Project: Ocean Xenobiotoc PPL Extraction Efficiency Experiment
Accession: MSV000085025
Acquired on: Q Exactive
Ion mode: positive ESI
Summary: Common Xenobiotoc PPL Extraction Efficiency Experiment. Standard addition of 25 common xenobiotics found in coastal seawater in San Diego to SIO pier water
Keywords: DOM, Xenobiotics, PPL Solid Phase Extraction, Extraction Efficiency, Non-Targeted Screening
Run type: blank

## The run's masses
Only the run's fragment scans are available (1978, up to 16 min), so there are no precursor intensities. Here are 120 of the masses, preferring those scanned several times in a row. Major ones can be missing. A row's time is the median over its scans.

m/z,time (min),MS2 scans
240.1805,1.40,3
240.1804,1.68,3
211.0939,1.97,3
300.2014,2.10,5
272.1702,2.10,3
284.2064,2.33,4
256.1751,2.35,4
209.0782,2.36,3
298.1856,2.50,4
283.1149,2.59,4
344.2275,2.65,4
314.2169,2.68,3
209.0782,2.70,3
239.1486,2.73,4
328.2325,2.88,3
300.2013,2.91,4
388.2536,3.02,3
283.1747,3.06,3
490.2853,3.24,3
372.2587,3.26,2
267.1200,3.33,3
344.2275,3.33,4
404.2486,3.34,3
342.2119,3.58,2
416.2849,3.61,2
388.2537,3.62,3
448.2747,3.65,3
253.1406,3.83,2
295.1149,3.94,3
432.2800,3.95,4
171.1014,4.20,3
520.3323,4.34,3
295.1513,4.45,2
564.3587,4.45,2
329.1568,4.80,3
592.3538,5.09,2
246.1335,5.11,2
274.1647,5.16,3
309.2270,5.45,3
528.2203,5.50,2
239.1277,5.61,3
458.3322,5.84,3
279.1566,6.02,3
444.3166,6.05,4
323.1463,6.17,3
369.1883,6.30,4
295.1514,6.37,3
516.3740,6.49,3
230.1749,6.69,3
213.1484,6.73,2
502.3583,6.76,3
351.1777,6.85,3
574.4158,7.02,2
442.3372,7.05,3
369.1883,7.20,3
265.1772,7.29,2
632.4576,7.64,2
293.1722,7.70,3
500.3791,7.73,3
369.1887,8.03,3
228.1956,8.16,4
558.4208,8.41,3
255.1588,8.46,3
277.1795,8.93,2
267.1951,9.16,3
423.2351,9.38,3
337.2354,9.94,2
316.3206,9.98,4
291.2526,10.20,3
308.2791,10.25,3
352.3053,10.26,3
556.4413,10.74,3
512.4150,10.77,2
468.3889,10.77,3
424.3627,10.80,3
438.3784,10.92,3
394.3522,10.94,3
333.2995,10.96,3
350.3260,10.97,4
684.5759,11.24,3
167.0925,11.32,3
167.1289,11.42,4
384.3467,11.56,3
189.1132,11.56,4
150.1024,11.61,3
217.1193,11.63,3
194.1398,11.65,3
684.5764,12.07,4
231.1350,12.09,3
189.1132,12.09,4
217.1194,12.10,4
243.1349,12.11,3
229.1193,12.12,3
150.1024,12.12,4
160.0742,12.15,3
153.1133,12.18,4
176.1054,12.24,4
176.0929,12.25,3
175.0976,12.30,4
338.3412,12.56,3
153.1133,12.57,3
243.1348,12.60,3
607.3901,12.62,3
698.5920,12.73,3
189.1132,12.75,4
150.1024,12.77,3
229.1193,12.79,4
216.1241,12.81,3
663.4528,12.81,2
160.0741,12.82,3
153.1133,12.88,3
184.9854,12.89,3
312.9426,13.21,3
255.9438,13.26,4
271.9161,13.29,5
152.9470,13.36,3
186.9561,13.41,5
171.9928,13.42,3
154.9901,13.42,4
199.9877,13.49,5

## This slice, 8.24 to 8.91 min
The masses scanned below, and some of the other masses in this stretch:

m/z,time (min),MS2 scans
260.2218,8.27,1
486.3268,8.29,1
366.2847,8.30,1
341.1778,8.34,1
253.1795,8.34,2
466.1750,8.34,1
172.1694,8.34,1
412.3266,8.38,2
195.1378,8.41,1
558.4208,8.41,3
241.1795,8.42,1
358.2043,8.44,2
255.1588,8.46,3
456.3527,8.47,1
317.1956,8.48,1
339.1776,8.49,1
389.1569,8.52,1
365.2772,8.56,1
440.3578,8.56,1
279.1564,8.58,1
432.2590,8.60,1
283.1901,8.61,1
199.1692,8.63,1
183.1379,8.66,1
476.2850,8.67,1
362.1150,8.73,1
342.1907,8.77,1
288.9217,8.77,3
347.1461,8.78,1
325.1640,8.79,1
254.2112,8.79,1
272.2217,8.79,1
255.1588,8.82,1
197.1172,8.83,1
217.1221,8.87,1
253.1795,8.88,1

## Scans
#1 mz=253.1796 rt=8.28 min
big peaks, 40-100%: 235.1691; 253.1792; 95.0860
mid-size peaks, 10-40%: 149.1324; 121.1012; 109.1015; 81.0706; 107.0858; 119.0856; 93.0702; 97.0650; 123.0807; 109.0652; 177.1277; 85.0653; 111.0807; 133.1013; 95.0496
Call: Ion formula C15H25O3+; adduct and structure open. Confidence 1.00.
Fragment ions: 81.0706 C6H9+ (loss of C9H16O3) | 85.0653 C5H9O+ (loss of C10H16O2) | 93.0702 C7H9+ (loss of C8H16O3) | 95.0496 C6H7O+ (loss of C9H18O2) | 95.0860 C7H11+ (loss of C8H14O3) | 97.0650 C6H9O+ (loss of C9H16O2) | 107.0858 C8H11+ (loss of C7H14O3) | 109.0652 C7H9O+ (loss of C8H16O2) | 109.1015 C8H13+ (loss of C7H12O3) | 111.0807 C7H11O+ (loss of C8H14O2) | 119.0856 C9H11+ (loss of C6H14O3) | 121.1012 C9H13+ (loss of C6H12O3) | 133.1013 C10H13+ (loss of C5H12O3) | 149.1324 C11H17+ (loss of C4H8O3) | 177.1277 C12H17O+ (loss of C3H8O2) | 235.1691 C15H23O2+ (loss of H2O) | 253.1792 precursor

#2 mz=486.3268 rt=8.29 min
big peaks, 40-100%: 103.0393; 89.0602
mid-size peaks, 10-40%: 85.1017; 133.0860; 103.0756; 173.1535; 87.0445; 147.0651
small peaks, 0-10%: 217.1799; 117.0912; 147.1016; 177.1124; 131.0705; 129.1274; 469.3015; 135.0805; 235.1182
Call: Ion C22H48NO10+, likely [M+NH4]+ of C22H44O10; structure open. Confidence 0.99. Likely class: Carboxylic acids and derivatives.
Fragment ions: 85.1017 C6H13+ | 87.0445 C4H7O2+ | 89.0602 C4H9O2+ | 103.0393 C4H7O3+ | 103.0756 C5H11O2+ | 117.0912 C6H13O2+ | 129.1274 C8H17O+ | 131.0705 C6H11O3+ | 133.0860 C6H13O3+ | 135.0805 C9H11O+ | 147.0651 C6H11O4+ | 147.1016 C7H15O3+ | 173.1535 C10H21O2+ | 177.1124 C8H17O4+ | 217.1799 C12H25O3+ | 235.1182 C10H19O6+ | 469.3015 C22H45O10+ (loss of NH3)
Structure candidates for C22H44O10 [M+NH4]+, most likely first: CCCCCCOCCOCCOCCOCCOCCOCCOCCOCC(=O)O: 0.45 | something else: 0.55

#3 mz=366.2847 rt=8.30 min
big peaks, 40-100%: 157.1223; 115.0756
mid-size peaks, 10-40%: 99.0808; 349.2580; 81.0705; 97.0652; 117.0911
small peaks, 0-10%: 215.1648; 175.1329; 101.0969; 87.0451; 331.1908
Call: Ion C18H40NO6+, likely [M+NH4]+ of C18H36O6; structure open. Confidence 0.90.
Fragment ions: 81.0705 C6H9+ | 87.0451 C4H7O2+ | 97.0652 C6H9O+ | 99.0808 C6H11O+ | 101.0969 C6H13O+ | 115.0756 C6H11O2+ | 117.0911 C6H13O2+ | 157.1223 C9H17O2+ | 175.1329 C9H19O3+ (loss of C9H21NO3)
Structure candidates for C18H36O6 [M+NH4]+, most likely first: CC1COC(C)COC(C)COC(C)COC(C)COC(C)CO1: 0.07 | 1,5,9,13,17,21-hexaoxacyclotetracosane, C1COCCCOCCCOCCCOCCCOCCCOC1: 0.04 | C=CCOCC(C)OCC(C)OCC(C)OCC(C)OCC(C)O: 0.04 | something else: 0.85

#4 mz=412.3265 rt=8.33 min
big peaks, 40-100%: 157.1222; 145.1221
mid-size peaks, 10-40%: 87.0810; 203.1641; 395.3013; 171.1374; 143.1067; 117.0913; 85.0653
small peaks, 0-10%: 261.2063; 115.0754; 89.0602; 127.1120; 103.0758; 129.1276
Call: Ion C20H46NO7+, likely [M+NH4]+ of C20H42O7; structure open. Confidence 0.96. Likely class: Organooxygen compounds.
Fragment ions: 85.0653 C5H9O+ | 87.0810 C5H11O+ | 89.0602 C4H9O2+ | 103.0758 C5H11O2+ | 115.0754 C6H11O2+ | 117.0913 C6H13O2+ | 127.1120 C8H15O+ | 129.1276 C8H17O+ | 143.1067 C8H15O2+ | 145.1221 C8H17O2+ | 157.1222 C9H17O2+ | 171.1374 C10H19O2+ | 203.1641 C11H23O3+ | 395.3013 C20H43O7+ (loss of NH3)
Structure candidates for C20H42O7 [M+NH4]+, most likely first: CCOCC(C)OCC(C)OCC(C)OCC(C)OCC(C)OCC(C)O: 0.18 | CCOC(C)COC(C)COC(C)COC(C)COC(C)COC(C)CO: 0.03 | something else: 0.79

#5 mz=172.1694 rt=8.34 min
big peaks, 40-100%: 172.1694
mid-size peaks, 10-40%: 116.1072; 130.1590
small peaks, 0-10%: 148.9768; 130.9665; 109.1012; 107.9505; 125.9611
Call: Ion C10H22NO+, likely [M+H]+ of C10H21NO; structure open. Confidence 0.97. Likely class: Carboxylic acids and derivatives.
Fragment ions: 109.1012 C8H13+ | 116.1072 C6H14NO+ (loss of C4H8) | 130.1590 C8H20N+ (loss of C2H2O) | 172.1694 precursor
Structure candidates for C10H21NO [M+H]+, most likely first: N,N-Dibutylacetamide, CCCCN(CCCC)C(C)=O: 0.17 | something else: 0.83

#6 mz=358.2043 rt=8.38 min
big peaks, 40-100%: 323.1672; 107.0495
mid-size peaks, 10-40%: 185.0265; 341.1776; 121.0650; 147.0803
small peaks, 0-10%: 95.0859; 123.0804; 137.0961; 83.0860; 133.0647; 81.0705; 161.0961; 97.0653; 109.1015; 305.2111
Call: Ion C18H32NO4S+, likely [M+NH4]+ of C18H28O4S; structure open. Confidence 0.90.
Fragment ions: 81.0705 C6H9+ | 83.0860 C6H11+ | 95.0859 C7H11+ | 97.0653 C6H9O+ | 107.0495 C7H7O+ | 109.1015 C8H13+ | 121.0650 C8H9O+ | 133.0647 C9H9O+ | 137.0961 C9H13O+ | 147.0803 C10H11O+ | 161.0961 C11H13O+ | 323.1672 C18H27O3S+ (loss of H2O + NH3)

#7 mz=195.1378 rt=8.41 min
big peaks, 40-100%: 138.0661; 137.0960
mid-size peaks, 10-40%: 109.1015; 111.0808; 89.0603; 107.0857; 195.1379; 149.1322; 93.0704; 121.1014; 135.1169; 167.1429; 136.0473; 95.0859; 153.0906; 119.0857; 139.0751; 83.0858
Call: Ion C12H19O2+, likely [M+H]+ of C12H18O2; structure open. Confidence 0.86.
Fragment ions: 83.0858 C6H11+ (loss of C6H8O2) | 93.0704 C7H9+ (loss of C5H10O2) | 95.0859 C7H11+ (loss of C5H8O2) | 107.0857 C8H11+ (loss of C4H8O2) | 109.1015 C8H13+ (loss of C4H6O2) | 111.0808 C7H11O+ (loss of C5H8O) | 119.0857 C9H11+ (loss of C3H8O2) | 121.1014 C9H13+ (loss of C3H6O2) | 135.1169 C10H15+ (loss of C2H4O2) | 137.0960 C9H13O+ (loss of C3H6O) | 139.0751 C8H11O2+ (loss of C4H8) | 149.1322 C11H17+ (loss of CH2O2) | 153.0906 C9H13O2+ (loss of C3H6) | 167.1429 C11H19O+ (loss of CO) | 195.1379 precursor

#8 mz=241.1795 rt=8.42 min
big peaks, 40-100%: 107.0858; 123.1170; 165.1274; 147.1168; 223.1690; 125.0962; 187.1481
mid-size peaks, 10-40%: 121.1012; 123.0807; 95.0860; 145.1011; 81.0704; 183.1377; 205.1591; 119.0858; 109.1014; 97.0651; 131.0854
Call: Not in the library, but it fragments like ilicic acid (C=C(C(=O)O)C1CCC2(C)CCCC(C)(O)C2C1) offset by -12.0000 = -C. That gives C14H24O3 ([M+H]+). The scaffold is a hypothesis.
Fragment ions: 81.0704 C6H9+ (loss of C8H16O3) | 95.0860 C7H11+ (loss of C7H14O3) | 97.0651 C6H9O+ (loss of C8H16O2) | 107.0858 C8H11+ (loss of C6H14O3) | 109.1014 C8H13+ (loss of C6H12O3) | 119.0858 C9H11+ | 121.1012 C9H13+ (loss of C5H12O3) | 123.1170 C9H15+ (loss of C5H10O3) | 125.0962 C8H13O+ (loss of C6H12O2) | 131.0854 C10H11+ | 145.1011 C11H13+ | 147.1168 C11H15+ | 165.1274 C11H17O+ (loss of C3H8O2) | 183.1377 C11H19O2+ (loss of C3H6O) | 187.1481 C14H19+ (loss of 3 H2O) | 205.1591 C14H21O+ (loss of 2 H2O) | 223.1690 C14H23O2+ (loss of H2O)

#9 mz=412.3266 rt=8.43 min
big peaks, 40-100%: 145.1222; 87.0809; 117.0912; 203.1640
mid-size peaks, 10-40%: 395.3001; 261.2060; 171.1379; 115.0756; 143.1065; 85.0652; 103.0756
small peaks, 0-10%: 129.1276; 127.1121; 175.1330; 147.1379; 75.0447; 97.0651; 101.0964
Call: Ion C20H46NO7+, likely [M+NH4]+ of C20H42O7; structure open. Confidence 0.98. Likely class: Organooxygen compounds.
Fragment ions: 75.0447 C3H7O2+ | 85.0652 C5H9O+ | 87.0809 C5H11O+ | 97.0651 C6H9O+ | 101.0964 C6H13O+ | 103.0756 C5H11O2+ | 115.0756 C6H11O2+ | 117.0912 C6H13O2+ | 127.1121 C8H15O+ | 129.1276 C8H17O+ | 143.1065 C8H15O2+ | 145.1222 C8H17O2+ | 147.1379 C8H19O2+ | 171.1379 C10H19O2+ | 175.1330 C9H19O3+ | 203.1640 C11H23O3+ | 395.3001 C20H43O7+ (loss of NH3)
Structure candidates for C20H42O7 [M+NH4]+, most likely first: CCOCC(C)OCC(C)OCC(C)OCC(C)OCC(C)OCC(C)O: 0.18 | CCOC(C)COC(C)COC(C)COC(C)COC(C)COC(C)CO: 0.03 | something else: 0.79

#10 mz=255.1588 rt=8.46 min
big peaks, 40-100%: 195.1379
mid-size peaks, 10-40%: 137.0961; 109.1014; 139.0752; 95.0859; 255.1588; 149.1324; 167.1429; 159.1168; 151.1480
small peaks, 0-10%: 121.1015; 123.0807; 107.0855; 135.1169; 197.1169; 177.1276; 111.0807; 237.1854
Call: Ion formula C14H23O4+; adduct and structure open. Confidence 0.99.
Fragment ions: 95.0859 C7H11+ (loss of C7H12O4) | 107.0855 C8H11+ (loss of C6H12O4) | 109.1014 C8H13+ (loss of C6H10O4) | 111.0807 C7H11O+ (loss of C7H12O3) | 121.1015 C9H13+ (loss of C5H10O4) | 135.1169 C10H15+ (loss of C4H8O4) | 137.0961 C9H13O+ (loss of C5H10O3) | 139.0752 C8H11O2+ (loss of C6H12O2) | 149.1324 C11H17+ (loss of C3H6O4) | 151.1480 C11H19+ (loss of C3H4O4) | 159.1168 C12H15+ | 167.1429 C11H19O+ (loss of C3H4O3) | 177.1276 C12H17O+ (loss of C2H6O3) | 195.1379 C12H19O2+ (loss of C2H4O2) | 197.1169 C11H17O3+ (loss of C3H6O) | 255.1588 precursor

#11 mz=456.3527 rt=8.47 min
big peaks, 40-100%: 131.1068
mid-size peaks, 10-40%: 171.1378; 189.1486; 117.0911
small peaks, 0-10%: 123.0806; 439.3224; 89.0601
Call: Ion C22H50NO8+, likely [M+NH4]+ of C22H46O8; structure open. Confidence 0.94. Likely class: Organooxygen compounds.
Fragment ions: 89.0601 C4H9O2+ | 117.0911 C6H13O2+ | 131.1068 C7H15O2+ | 171.1378 C10H19O2+ | 189.1486 C10H21O3+
Structure candidates for C22H46O8 [M+NH4]+, most likely first: COCC(C)OCC(C)OCC(C)OCC(C)OCC(C)OCC(C)OCC(C)O: 0.23 | COC(C)COC(C)COC(C)COC(C)COC(C)COC(C)COC(C)CO: 0.06 | CC(O)CCOC(C)COC(C)COC(C)COC(C)COC(C)COC(C)CO: 0.03 | something else: 0.68

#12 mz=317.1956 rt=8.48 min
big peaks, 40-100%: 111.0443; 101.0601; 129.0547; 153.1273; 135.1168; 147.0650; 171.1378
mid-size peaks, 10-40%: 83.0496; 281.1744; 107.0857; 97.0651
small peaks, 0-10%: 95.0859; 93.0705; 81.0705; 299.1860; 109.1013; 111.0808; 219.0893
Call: Ion C16H29O6+, likely [M+H]+ of C16H28O6; structure open. Confidence 0.97.
Fragment ions: 81.0705 C6H9+ | 83.0496 C5H7O+ | 93.0705 C7H9+ | 95.0859 C7H11+ | 97.0651 C6H9O+ | 101.0601 C5H9O2+ | 107.0857 C8H11+ | 109.1013 C8H13+ | 111.0443 C6H7O2+ | 111.0808 C7H11O+ | 129.0547 C6H9O3+ (loss of C10H20O3) | 135.1168 C10H15+ (loss of C6H14O6) | 147.0650 C6H11O4+ (loss of C10H18O2) | 153.1273 C10H17O+ (loss of C6H12O5) | 171.1378 C10H19O2+ (loss of C6H10O4) | 281.1744 C16H25O4+ (loss of 2 H2O) | 299.1860 C16H27O5+ (loss of H2O)

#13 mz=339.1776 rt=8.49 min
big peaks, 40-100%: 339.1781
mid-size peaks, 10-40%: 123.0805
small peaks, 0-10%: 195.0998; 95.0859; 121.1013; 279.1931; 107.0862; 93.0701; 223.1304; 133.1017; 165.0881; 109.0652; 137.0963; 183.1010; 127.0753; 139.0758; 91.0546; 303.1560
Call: Appears at about the same time as scan 12, and together they fit one molecule, C16H28O6, as [M+H]+ there and [M+Na]+ here. So this ion is probably C16H28NaO6+.
Fragment ions: 91.0546 C7H7+ | 93.0701 C7H9+ | 95.0859 C7H11+ | 107.0862 C8H11+ | 109.0652 C7H9O+ | 121.1013 C9H13+ | 127.0753 C7H11O2+ | 133.1017 C10H13+ | 137.0963 C9H13O+ | 139.0758 C8H11O2+ | 165.0881 C8H14NaO2+ (loss of C8H14O4) | 195.0998 C9H16NaO3+ (loss of C7H12O3) | 223.1304 C11H20NaO3+ (loss of C5H8O3) | 339.1781 precursor

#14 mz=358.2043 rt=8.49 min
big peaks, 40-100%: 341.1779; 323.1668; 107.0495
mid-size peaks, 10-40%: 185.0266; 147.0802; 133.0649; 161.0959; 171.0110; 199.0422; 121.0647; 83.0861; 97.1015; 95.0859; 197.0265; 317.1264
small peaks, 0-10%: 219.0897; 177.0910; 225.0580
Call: Ion C18H32NO4S+, likely [M+NH4]+ of C18H28O4S; structure open. Confidence 0.91.
Fragment ions: 83.0861 C6H11+ | 95.0859 C7H11+ | 97.1015 C7H13+ | 107.0495 C7H7O+ | 121.0647 C8H9O+ | 133.0649 C9H9O+ | 147.0802 C10H11O+ | 161.0959 C11H13O+ | 171.0110 C7H7O3S+ (loss of C11H25NO) | 177.0910 C11H13O2+ | 185.0266 C8H9O3S+ (loss of C10H23NO) | 199.0422 C9H11O3S+ (loss of C9H21NO) | 341.1779 C18H29O4S+ (loss of NH3)

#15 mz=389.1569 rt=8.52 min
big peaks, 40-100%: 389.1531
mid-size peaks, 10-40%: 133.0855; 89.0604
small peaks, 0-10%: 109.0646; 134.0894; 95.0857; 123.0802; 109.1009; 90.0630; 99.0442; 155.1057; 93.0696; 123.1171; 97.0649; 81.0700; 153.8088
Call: Small ions: 123.1171 C9H15+, 109.1009 C8H13+, 99.0442 C5H7O2+, 97.0649 C6H9O+, 95.0857 C7H11+, 93.0696 C7H9+, 89.0604 C4H9O2+, 81.0700 C6H9+.

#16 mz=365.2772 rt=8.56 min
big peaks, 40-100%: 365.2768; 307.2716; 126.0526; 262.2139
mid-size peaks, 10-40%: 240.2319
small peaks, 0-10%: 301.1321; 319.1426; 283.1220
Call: [M+Na]+ of C19H38N2O3: Lauramidopropyl betaine, CCCCCCCCCCCC(=O)NCCC[N+](C)(C)CC(=O)[O-], or an isomer much like it. Confidence 0.93. Likely class: Carboxylic acids and derivatives.
Fragment ions: 126.0526 C4H9NNaO2+ | 240.2319 C15H30NO+ (loss of C4H8NNaO2) | 262.2139 C15H29NNaO+ (loss of C4H9NO2) | 307.2716 C17H36N2NaO+ (loss of C2H2O2) | 365.2768 precursor

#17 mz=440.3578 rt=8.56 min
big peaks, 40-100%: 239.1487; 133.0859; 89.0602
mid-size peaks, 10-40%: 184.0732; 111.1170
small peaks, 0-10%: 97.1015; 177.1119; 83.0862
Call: Ion C22H50NO7+, likely [M+NH4]+ of C22H46O7; structure open. Confidence 0.94.
Fragment ions: 83.0862 C6H11+ | 89.0602 C4H9O2+ | 97.1015 C7H13+ | 111.1170 C8H15+ | 133.0859 C6H13O3+ | 177.1119 C8H17O4+ | 239.1487 C10H23O6+
Structure candidates for C22H46O7 [M+NH4]+, most likely first: OCCCCCCCCCCCCOCCOCCOCCOCCOCCO: 0.21 | CCCCCCCCCCC(O)COCCOCCOCCOCCOCCO: 0.05 | something else: 0.74

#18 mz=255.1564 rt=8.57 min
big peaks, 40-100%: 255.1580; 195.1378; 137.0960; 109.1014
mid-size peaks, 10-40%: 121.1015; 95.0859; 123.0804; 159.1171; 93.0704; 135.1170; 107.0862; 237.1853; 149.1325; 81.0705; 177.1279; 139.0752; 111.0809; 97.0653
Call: Ion formula C12H24NaO4+; adduct and structure open. Another ion of the same compound would help confirm this. Confidence 0.91.
Fragment ions: 81.0705 C6H9+ | 93.0704 C7H9+ | 95.0859 C7H11+ | 97.0653 C6H9O+ | 107.0862 C8H11+ | 109.1014 C8H13+ | 111.0809 C7H11O+ | 121.1015 C9H13+ | 135.1170 C10H15+ | 137.0960 C9H13O+ | 139.0752 C8H11O2+ | 149.1325 C11H17+ | 159.1171 C12H15+ | 177.1279 C12H17O+ | 195.1378 C12H19O2+ | 255.1580 precursor

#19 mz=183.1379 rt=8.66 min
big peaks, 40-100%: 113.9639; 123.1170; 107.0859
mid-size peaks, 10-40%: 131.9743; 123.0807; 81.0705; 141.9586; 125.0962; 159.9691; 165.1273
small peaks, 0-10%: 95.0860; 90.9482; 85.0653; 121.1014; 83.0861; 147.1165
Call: Ion C11H19O2+, likely [M+H]+ of C11H18O2; structure open. Confidence 0.91.
Fragment ions: 81.0705 C6H9+ (loss of C5H10O2) | 83.0861 C6H11+ (loss of C5H8O2) | 85.0653 C5H9O+ (loss of C6H10O) | 95.0860 C7H11+ (loss of C4H8O2) | 107.0859 C8H11+ (loss of C3H8O2) | 121.1014 C9H13+ (loss of C2H6O2) | 123.1170 C9H15+ (loss of C2H4O2) | 125.0962 C8H13O+ (loss of C3H6O) | 147.1165 C11H15+ (loss of 2 H2O) | 165.1273 C11H17O+ (loss of H2O)

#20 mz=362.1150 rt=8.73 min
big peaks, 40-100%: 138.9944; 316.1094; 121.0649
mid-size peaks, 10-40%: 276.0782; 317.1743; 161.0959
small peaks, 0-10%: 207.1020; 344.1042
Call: [M+H]+ of bezafibrate (C19H20ClNO4); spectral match. CC(C)(Oc1ccc(CCNC(=O)c2ccc(Cl)cc2)cc1)C(=O)O. Compound class: Benzene and substituted derivatives.
Fragment ions: 121.0649 C8H9O+ | 138.9944 C7H4ClO+ (*C(=O)c1ccc(Cl)cc1) | 161.0959 C11H13O+ | 207.1020 C12H15O3+ (*CCc1ccc(OC(C)(C)C(=O)O)cc1)

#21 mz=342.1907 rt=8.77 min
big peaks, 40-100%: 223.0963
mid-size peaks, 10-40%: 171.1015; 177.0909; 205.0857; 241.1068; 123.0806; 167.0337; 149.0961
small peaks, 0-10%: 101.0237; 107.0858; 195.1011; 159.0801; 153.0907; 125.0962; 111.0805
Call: Ion C17H28NO6+, likely [M+NH4]+ of C17H24O6; structure open. Confidence 0.90.
Fragment ions: 101.0237 C4H5O3+ | 107.0858 C8H11+ | 111.0805 C7H11O+ | 125.0962 C8H13O+ | 149.0961 C10H13O+ (loss of C7H15NO5) | 153.0907 C9H13O2+ (loss of C8H15NO4) | 159.0801 C11H11O+ | 167.0337 C8H7O4+ (loss of C9H21NO2) | 171.1015 C9H15O3+ (loss of C8H13NO3) | 177.0909 C11H13O2+ (loss of C6H15NO4) | 195.1011 C11H15O3+ (loss of C6H13NO3) | 223.0963 C12H15O4+ (loss of C5H13NO2) | 241.1068 C12H17O5+ (loss of C5H11NO)

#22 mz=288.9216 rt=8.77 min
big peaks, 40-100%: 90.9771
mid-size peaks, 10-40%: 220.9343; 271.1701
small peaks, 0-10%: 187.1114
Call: Likely inorganic or metal-containing ion. A better scan would help confirm this. Confidence 0.78.

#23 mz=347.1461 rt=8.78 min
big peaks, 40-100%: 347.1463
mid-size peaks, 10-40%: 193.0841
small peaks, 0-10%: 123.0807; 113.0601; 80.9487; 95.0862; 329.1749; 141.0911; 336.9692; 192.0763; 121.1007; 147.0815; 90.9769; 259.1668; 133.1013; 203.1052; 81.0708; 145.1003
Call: Appears at about the same time as scan 21, and the two masses fit one molecule, C17H24O6, as [M+NH4]+ there and [M+Na]+ here. The ion is then C17H24NaO6+.
Fragment ions: 81.0708 C6H9+ | 95.0862 C7H11+ | 113.0601 C6H9O2+ | 121.1007 C9H13+ | 133.1013 C10H13+ | 141.0911 C8H13O2+ | 147.0815 C10H11O+ | 193.0841 C9H14NaO3+ (loss of C8H10O3) | 203.1052 C11H16NaO2+ (loss of C6H8O4) | 259.1668 C15H24NaO2+ (loss of C2O4) | 347.1463 precursor

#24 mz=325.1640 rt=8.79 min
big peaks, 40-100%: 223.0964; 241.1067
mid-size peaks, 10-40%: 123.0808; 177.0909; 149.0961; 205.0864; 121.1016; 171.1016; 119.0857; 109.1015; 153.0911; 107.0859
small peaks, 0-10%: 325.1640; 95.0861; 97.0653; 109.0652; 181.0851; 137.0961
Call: Appears at about the same time as scan 21, and the two masses fit one molecule, C17H24O6, as [M+NH4]+ there and [M+H]+ here. So this ion is probably C17H25O6+.
Fragment ions: 95.0861 C7H11+ | 97.0653 C6H9O+ | 107.0859 C8H11+ | 109.0652 C7H9O+ | 109.1015 C8H13+ | 119.0857 C9H11+ | 121.1016 C9H13+ | 137.0961 C9H13O+ (loss of C8H12O5) | 149.0961 C10H13O+ (loss of C7H12O5) | 153.0911 C9H13O2+ (loss of C8H12O4) | 171.1016 C9H15O3+ (loss of C8H10O3) | 177.0909 C11H13O2+ (loss of C6H12O4) | 205.0864 C12H13O3+ (loss of C5H12O3) | 223.0964 C12H15O4+ (loss of C5H10O2) | 241.1067 C12H17O5+ (loss of C5H8O) | 325.1640 precursor

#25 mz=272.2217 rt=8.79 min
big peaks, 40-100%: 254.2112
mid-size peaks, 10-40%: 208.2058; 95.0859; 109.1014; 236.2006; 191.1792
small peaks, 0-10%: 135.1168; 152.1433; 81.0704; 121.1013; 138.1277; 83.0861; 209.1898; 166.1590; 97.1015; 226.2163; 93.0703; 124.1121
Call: Ion C15H30NO3+, likely [M+H]+ of C15H29NO3; structure open. Confidence 0.98.
Fragment ions: 81.0704 C6H9+ (loss of C9H21NO3) | 83.0861 C6H11+ (loss of C9H19NO3) | 93.0703 C7H9+ | 95.0859 C7H11+ (loss of C8H19NO3) | 97.1015 C7H13+ (loss of C8H17NO3) | 109.1014 C8H13+ (loss of C7H17NO3) | 121.1013 C9H13+ | 124.1121 C8H14N+ (loss of C7H16O3) | 135.1168 C10H15+ | 138.1277 C9H16N+ (loss of C6H14O3) | 152.1433 C10H18N+ (loss of C5H12O3) | 166.1590 C11H20N+ (loss of C4H10O3) | 191.1792 C14H23+ | 208.2058 C14H26N+ (loss of CH2O2 + H2O) | 209.1898 C14H25O+ (loss of CH5NO2) | 226.2163 C14H28NO+ (loss of CH2O2) | 236.2006 C15H26NO+ (loss of 2 H2O) | 254.2112 C15H28NO2+ (loss of H2O)
Structure candidates for C15H29NO3 [M+H]+, most likely first: 15-amino-15-oxopentadecanoic acid, NC(=O)CCCCCCCCCCCCCC(=O)O (in silico): 0.16 | something else: 0.84

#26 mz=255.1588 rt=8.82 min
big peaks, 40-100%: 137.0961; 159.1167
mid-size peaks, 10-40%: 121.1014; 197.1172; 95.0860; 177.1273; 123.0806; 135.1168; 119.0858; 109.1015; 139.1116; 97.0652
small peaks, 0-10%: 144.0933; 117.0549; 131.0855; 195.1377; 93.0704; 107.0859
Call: Ion formula C14H23O4+; adduct and structure open. Confidence 0.97.
Fragment ions: 93.0704 C7H9+ (loss of C7H14O4) | 95.0860 C7H11+ (loss of C7H12O4) | 97.0652 C6H9O+ (loss of C8H14O3) | 107.0859 C8H11+ (loss of C6H12O4) | 109.1015 C8H13+ (loss of C6H10O4) | 117.0549 C5H9O3+ (loss of C9H14O) | 119.0858 C9H11+ (loss of C5H12O4) | 121.1014 C9H13+ (loss of C5H10O4) | 131.0855 C10H11+ | 135.1168 C10H15+ (loss of C4H8O4) | 137.0961 C9H13O+ (loss of C5H10O3) | 139.1116 C9H15O+ (loss of C5H8O3) | 159.1167 C12H15+ | 177.1273 C12H17O+ (loss of C2H6O3) | 195.1377 C12H19O2+ (loss of C2H4O2) | 197.1172 C11H17O3+ (loss of C3H6O)

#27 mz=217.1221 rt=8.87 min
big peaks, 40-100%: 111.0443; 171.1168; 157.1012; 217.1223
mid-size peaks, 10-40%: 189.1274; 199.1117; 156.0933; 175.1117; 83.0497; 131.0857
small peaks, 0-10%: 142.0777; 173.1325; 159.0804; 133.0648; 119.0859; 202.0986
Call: Ion formula C14H17O2+; adduct and structure open. Confidence 1.00.
Fragment ions: 83.0497 C5H7O+ (loss of C9H10O) | 111.0443 C6H7O2+ (loss of C8H10) | 119.0859 C9H11+ (loss of C5H6O2) | 131.0857 C10H11+ (loss of C4H6O2) | 133.0648 C9H9O+ (loss of C5H8O) | 156.0933 C12H12+• | 157.1012 C12H13+ (loss of C2H4O2) | 159.0804 C11H11O+ (loss of C3H6O) | 171.1168 C13H15+ (loss of CH2O2) | 173.1325 C13H17+ (loss of CO2) | 175.1117 C12H15O+ (loss of C2H2O) | 189.1274 C13H17O+ (loss of CO) | 199.1117 C14H15O+ (loss of H2O) | 217.1223 precursor

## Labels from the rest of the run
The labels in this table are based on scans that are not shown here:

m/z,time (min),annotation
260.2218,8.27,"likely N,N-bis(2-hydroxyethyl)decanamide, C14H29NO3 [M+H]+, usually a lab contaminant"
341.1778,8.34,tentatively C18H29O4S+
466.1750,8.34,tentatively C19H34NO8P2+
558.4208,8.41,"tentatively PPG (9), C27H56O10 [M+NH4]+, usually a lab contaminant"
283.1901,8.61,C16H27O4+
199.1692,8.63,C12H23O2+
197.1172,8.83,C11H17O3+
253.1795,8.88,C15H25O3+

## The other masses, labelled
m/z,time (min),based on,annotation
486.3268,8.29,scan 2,probably C22H44O10 [M+NH4]+
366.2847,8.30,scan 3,probably C18H36O6 [M+NH4]+
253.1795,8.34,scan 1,C15H25O3+
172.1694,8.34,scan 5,probably C10H21NO [M+H]+
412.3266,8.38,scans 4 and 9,probably C20H42O7 [M+NH4]+
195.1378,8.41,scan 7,probably C12H18O2 [M+H]+
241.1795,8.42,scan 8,probably C14H24O3 [M+H]+
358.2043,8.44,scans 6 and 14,probably C18H28O4S [M+NH4]+
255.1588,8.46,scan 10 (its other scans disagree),C14H23O4+
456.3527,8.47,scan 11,probably C22H46O8 [M+NH4]+
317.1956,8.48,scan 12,probably C16H28O6 [M+H]+
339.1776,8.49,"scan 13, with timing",probably [M+Na]+ of the molecule that gives 317.1956 (C16H28O6)
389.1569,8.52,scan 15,unknown
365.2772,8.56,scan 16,"Lauramidopropyl betaine or an isomer, C19H38N2O3 [M+Na]+, usually a lab contaminant"
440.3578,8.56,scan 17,probably C22H46O7 [M+NH4]+
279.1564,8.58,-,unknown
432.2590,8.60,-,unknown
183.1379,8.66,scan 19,probably C11H18O2 [M+H]+
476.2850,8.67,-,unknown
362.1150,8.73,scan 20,"putatively bezafibrate, C19H20ClNO4 [M+H]+"
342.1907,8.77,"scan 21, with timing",probably [M+NH4]+ of the molecule that gives 325.1640 (C17H24O6)
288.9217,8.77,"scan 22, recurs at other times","probably an inorganic or metal-containing ion (perhaps background, or a peak's tail)"
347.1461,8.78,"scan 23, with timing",probably [M+Na]+ of the molecule that gives 325.1640 (C17H24O6)
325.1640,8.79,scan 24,probably C17H24O6 [M+H]+
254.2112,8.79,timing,probably [M+H-H2O]+ of the molecule that gives 272.2217 (C15H29NO3)
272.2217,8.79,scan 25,probably C15H29NO3 [M+H]+
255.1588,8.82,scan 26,C14H23O4+
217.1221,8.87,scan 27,C14H17O2+

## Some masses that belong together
- At 8.48 min, 2 masses probably come from one molecule, C16H28O6: 317.1956 [M+H]+ and 339.1776 [M+Na]+.
- At 8.79 min, 3 masses probably come from one molecule, C17H24O6: 325.1640 [M+H]+, 347.1461 [M+Na]+ and 342.1907 [M+NH4]+.
- At 8.79 min, 2 masses probably come from one molecule, C15H29NO3: 272.2217 [M+H]+ and 254.2112 [M+H-H2O]+.